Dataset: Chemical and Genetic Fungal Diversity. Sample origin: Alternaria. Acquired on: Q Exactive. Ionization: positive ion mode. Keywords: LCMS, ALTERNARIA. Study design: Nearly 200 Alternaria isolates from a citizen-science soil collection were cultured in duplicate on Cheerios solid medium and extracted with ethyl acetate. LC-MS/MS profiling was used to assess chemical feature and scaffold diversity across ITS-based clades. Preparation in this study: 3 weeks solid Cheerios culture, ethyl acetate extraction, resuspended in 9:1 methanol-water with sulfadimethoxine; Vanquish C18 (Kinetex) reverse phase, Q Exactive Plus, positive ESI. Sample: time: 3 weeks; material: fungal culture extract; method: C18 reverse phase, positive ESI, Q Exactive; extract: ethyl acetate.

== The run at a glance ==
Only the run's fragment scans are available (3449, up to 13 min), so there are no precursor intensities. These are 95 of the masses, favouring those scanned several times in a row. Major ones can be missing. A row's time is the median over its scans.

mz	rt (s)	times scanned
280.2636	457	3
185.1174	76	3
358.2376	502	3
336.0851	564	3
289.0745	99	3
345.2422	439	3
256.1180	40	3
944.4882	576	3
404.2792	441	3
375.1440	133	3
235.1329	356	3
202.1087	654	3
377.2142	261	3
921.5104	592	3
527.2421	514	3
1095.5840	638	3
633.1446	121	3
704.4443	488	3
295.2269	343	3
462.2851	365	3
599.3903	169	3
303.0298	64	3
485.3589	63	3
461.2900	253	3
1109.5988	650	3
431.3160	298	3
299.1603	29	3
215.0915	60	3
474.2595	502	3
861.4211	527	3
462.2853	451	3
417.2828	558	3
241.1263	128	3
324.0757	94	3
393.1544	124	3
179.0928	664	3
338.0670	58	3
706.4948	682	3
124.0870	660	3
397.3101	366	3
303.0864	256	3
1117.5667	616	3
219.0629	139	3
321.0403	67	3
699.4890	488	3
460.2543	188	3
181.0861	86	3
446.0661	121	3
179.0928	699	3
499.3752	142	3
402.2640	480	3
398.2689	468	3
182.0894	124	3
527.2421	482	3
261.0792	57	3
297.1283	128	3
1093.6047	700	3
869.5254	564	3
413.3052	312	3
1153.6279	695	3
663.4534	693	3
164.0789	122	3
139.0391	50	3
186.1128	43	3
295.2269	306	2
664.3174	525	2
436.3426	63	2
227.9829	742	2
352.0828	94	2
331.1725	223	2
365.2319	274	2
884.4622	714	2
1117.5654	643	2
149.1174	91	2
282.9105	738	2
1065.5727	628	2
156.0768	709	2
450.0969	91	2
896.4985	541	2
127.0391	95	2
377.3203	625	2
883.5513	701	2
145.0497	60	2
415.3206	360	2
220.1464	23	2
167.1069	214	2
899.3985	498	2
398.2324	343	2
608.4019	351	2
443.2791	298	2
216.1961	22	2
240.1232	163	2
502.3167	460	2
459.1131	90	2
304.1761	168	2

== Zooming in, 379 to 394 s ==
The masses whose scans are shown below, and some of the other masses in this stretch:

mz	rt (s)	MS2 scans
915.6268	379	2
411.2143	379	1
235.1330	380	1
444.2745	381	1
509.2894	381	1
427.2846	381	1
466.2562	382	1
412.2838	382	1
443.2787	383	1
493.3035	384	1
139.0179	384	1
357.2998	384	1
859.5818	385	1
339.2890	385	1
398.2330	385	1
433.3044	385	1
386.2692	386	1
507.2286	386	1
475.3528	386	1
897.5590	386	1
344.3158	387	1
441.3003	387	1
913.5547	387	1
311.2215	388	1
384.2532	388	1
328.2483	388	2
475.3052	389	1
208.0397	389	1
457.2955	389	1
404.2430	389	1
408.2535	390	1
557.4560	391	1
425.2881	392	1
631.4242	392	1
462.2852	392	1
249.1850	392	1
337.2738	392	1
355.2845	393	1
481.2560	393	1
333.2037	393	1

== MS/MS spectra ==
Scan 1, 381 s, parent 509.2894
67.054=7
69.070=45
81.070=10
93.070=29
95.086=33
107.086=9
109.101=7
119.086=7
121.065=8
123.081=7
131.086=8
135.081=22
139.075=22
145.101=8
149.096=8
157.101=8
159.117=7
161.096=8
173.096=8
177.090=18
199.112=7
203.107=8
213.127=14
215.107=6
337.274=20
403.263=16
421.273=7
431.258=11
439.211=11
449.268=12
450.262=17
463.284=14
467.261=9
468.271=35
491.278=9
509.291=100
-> Ion formula C31H41O6+; adduct and structure open.

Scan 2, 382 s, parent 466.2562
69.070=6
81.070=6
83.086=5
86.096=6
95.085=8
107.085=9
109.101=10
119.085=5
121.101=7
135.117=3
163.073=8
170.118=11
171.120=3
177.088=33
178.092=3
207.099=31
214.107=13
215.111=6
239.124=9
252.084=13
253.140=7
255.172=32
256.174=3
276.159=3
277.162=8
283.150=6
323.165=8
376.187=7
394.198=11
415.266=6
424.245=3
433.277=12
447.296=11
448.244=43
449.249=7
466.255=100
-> Likely formula C26H37NO5 ([M+Na]+, ion C26H37NNaO5+).

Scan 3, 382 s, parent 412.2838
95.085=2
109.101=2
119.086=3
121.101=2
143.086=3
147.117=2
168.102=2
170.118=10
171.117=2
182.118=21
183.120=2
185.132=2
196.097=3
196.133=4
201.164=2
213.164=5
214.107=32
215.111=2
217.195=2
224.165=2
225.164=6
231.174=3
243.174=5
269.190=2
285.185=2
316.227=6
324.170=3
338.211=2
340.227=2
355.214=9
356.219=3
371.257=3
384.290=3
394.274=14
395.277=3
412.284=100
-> Precursor loses H2O to 394.274. Ion formula C26H38NO3+; adduct and structure open. Class: Prenol lipids.

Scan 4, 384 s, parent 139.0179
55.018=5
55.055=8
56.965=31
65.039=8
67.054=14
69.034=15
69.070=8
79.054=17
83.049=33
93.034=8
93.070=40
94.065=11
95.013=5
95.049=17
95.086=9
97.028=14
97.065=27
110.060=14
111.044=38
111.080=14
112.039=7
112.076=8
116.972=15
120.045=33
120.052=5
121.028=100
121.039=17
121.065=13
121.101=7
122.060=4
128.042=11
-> Reads as calcium adduct ion (CaC4H7N2O+). A better scan would help confirm this.

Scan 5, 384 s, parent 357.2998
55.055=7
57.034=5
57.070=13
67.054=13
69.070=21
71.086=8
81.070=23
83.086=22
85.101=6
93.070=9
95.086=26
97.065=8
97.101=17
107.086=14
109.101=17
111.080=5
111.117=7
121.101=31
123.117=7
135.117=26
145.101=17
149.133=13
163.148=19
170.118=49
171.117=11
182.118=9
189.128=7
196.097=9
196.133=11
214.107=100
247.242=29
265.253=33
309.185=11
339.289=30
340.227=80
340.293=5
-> Precursor loses H2O to 339.289. Fragments: 339.289 C21H39O3+, 265.253 C18H33O+, 247.242 C18H31+, 135.117 C10H15+, 121.101 C9H13+, 95.086 C7H11+. Ion formula C21H41O4+; adduct and structure open. Class: Glycerolipids.

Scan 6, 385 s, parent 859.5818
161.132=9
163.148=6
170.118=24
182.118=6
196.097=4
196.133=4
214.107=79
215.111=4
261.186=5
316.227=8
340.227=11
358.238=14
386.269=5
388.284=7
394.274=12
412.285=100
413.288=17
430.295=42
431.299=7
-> Best ion formula, uncertain: C52H79N2O8+. Another ion of the same compound would help confirm this.

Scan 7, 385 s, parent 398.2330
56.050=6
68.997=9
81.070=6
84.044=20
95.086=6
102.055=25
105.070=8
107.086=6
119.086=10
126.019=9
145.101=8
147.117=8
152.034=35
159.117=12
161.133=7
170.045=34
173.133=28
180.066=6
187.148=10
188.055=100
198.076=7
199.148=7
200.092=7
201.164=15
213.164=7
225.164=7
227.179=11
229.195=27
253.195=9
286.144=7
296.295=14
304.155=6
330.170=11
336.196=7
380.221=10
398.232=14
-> Precursor loses C5H8 to 330.170. Likely formula C24H31NO4 ([M+H]+, ion C24H32NO4+). Class: Pyrrolines.
Possible structures for C24H31NO4 [M+H]+ (probability): Altercrasin E, CC=CC1C=C2C=CC3CC(C)CCC3C2(C)C(=O)C12C(=O)NC(C(C)O)C2=O, p=0.15; CC=CC=CC1C=CC2CC(C)C=CC2C1(C)C(O)=C1C(=O)NC(C(C)O)C1=O (in silico), p=0.10; none of these, p=0.75

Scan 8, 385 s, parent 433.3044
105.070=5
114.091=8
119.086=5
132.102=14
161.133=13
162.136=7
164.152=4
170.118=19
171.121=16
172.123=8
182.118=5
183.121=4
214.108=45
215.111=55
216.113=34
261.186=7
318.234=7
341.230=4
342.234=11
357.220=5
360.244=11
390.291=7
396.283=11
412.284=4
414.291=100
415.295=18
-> Small ions: 170.118 C9H16NO2+, 161.133 C12H17+, 132.102 C6H14NO2+, 114.091 C6H12NO+, 105.070 C8H9+.

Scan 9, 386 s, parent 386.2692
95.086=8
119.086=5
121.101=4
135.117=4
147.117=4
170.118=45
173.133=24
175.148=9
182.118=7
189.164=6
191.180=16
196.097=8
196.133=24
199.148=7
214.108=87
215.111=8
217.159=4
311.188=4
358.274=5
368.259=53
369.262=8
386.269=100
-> Precursor loses H2O to 368.259. Assigned ions: 368.259 C24H34NO2+, 173.133 C13H17+, 170.118 C9H16NO2+. Likely formula C24H35NO3 ([M+H]+, ion C24H36NO3+).

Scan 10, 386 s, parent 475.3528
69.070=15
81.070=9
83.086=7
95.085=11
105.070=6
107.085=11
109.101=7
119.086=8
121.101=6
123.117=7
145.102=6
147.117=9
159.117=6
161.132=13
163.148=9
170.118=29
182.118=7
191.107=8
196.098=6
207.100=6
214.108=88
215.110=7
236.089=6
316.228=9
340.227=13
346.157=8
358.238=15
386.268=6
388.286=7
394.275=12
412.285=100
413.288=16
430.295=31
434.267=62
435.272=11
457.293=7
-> Precursor loses C2H7N to 430.295. Small ions: 170.118 C9H16NO2+, 161.132 C12H17+, 107.085 C8H11+, 95.085 C7H11+, 69.070 C5H9+.

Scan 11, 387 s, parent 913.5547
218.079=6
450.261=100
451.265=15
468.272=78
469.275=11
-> Assigned product ions: 468.272 C26H39NNaO5+, 450.261 C26H37NNaO4+, 218.079 C10H13NNaO3+. Best ion formula, uncertain: C52H78N2NaO10+.

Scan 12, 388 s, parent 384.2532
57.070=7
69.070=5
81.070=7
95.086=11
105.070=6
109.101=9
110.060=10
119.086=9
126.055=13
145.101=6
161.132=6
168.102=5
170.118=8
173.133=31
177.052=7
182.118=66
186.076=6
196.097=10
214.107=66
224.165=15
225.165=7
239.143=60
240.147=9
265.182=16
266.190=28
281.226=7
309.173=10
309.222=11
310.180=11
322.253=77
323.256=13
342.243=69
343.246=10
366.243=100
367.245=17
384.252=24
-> Fragments: 366.243 C24H32NO2+, 342.243 C22H32NO2+, 322.253 C23H32N+, 182.118 C10H16NO2+. Best ion formula, uncertain: C24H34NO3+.

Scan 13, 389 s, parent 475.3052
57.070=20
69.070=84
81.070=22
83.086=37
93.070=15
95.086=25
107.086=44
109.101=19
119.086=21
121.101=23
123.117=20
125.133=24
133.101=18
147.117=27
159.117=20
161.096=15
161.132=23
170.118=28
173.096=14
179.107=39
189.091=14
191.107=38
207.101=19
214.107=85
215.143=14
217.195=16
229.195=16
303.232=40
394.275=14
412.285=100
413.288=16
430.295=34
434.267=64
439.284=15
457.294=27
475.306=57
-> Precursor loses H2O to 457.294, 2 H2O to 439.284. Assigned product ions: 303.232 C20H31O2+, 107.086 C8H11+, 69.070 C5H9+. Best ion formula, uncertain: C28H43O6+.

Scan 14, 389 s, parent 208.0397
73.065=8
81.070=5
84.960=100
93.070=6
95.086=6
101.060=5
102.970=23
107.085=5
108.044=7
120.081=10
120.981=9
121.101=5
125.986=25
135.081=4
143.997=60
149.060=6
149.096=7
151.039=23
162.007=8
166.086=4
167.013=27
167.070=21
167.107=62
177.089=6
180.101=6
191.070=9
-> Reads as calcium adduct ion (CaC7H10N3O2+). A better scan would help confirm this.

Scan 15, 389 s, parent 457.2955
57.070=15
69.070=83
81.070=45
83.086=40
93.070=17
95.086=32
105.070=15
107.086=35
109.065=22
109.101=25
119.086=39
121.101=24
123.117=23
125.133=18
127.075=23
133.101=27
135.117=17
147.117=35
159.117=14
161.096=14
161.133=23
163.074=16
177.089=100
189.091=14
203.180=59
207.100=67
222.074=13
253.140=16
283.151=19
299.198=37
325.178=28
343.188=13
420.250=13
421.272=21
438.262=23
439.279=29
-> Ion formula C28H41O5+; adduct and structure open. A better scan would help confirm this.

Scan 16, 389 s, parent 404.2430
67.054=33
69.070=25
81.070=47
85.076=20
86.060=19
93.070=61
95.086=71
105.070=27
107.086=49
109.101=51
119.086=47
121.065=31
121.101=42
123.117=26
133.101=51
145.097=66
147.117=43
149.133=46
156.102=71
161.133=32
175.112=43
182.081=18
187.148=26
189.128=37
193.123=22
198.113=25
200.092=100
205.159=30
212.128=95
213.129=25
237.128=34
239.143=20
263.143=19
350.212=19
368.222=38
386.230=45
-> Likely formula C23H33NO5 ([M+H]+, ion C23H34NO5+).

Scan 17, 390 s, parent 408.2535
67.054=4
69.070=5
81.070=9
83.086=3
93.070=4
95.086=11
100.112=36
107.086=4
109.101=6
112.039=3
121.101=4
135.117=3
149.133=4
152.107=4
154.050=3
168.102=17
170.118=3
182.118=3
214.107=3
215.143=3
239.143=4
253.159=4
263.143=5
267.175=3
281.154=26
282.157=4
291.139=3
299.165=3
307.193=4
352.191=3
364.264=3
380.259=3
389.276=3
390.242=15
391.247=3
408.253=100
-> Assigned ions: 390.242 C26H32NO2+, 281.154 C19H21O2+, 168.102 C9H14NO2+, 100.112 C6H14N+, 95.086 C7H11+, 81.070 C6H9+. Precursor ion composition C26H34NO3+; no structure assigned.

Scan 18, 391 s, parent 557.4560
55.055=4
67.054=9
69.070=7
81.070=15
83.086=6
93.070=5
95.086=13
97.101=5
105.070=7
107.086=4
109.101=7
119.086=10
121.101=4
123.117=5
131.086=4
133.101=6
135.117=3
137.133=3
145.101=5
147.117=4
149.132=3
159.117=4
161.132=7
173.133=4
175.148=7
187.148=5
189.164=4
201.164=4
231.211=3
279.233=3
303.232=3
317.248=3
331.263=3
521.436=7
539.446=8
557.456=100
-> Ion formula C36H61O4+; adduct and structure open.

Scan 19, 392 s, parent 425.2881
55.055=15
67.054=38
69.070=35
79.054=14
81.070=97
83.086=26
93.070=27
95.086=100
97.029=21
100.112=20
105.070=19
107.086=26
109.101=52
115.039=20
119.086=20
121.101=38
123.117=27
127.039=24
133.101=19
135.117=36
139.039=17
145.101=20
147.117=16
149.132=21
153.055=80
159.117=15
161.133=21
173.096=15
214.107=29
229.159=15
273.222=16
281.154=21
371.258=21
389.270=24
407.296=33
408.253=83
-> Fragment formulas: 95.086 C7H11+, 81.070 C6H9+. Likely formula C24H40O6 ([M+H]+, ion C24H41O6+).

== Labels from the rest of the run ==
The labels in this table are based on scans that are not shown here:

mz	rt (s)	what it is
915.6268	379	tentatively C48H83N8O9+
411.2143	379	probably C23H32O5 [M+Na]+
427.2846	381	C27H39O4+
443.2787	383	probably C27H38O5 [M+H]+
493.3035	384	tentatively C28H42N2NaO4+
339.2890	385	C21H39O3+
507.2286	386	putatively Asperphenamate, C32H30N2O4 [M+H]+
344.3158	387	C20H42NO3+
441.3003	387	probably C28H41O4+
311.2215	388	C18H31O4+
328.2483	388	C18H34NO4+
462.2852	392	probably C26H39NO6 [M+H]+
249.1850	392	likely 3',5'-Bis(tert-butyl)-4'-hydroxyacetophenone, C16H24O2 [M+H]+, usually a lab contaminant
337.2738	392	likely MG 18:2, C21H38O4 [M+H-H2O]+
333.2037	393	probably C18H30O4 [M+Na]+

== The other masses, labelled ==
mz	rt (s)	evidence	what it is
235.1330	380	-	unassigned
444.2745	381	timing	probably [M+H]+ of the molecule that gives 466.2562 (C26H37NO5)
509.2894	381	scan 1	C31H41O6+
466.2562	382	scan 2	probably C26H37NO5 [M+Na]+
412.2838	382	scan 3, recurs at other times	C26H38NO3+ (perhaps background, or a peak's tail)
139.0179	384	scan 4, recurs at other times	probably a calcium adduct ion (perhaps background, or a peak's tail)
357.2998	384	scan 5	C21H41O4+
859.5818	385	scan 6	tentatively C52H79N2O8+
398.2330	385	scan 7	probably C24H31NO4 [M+H]+
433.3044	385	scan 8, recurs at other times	unassigned (perhaps background, or a peak's tail)
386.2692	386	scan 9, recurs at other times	probably C24H35NO3 [M+H]+ (perhaps background, or a peak's tail)
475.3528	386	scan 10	unassigned
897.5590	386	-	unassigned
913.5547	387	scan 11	tentatively C52H78N2NaO10+
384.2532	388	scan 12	tentatively C24H34NO3+
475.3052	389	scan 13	tentatively C28H43O6+
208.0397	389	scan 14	probably a calcium adduct ion
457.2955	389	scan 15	probably C28H41O5+
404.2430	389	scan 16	probably C23H33NO5 [M+H]+
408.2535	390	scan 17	C26H34NO3+
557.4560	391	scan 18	C36H61O4+
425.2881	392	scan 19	probably C24H40O6 [M+H]+
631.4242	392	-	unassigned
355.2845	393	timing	probably [M+H]+ of the molecule that gives 337.2738 (likely MG 18:2)
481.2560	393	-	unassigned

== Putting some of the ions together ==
- At 382 s, 2 masses probably come from one molecule, C26H37NO5: 466.2562 [M+Na]+ and 444.2745 [M+H]+.
- At 392 s, 2 masses probably come from one molecule, likely MG 18:2 (C21H38O4): 337.2738 [M+H-H2O]+ and 355.2845 [M+H]+.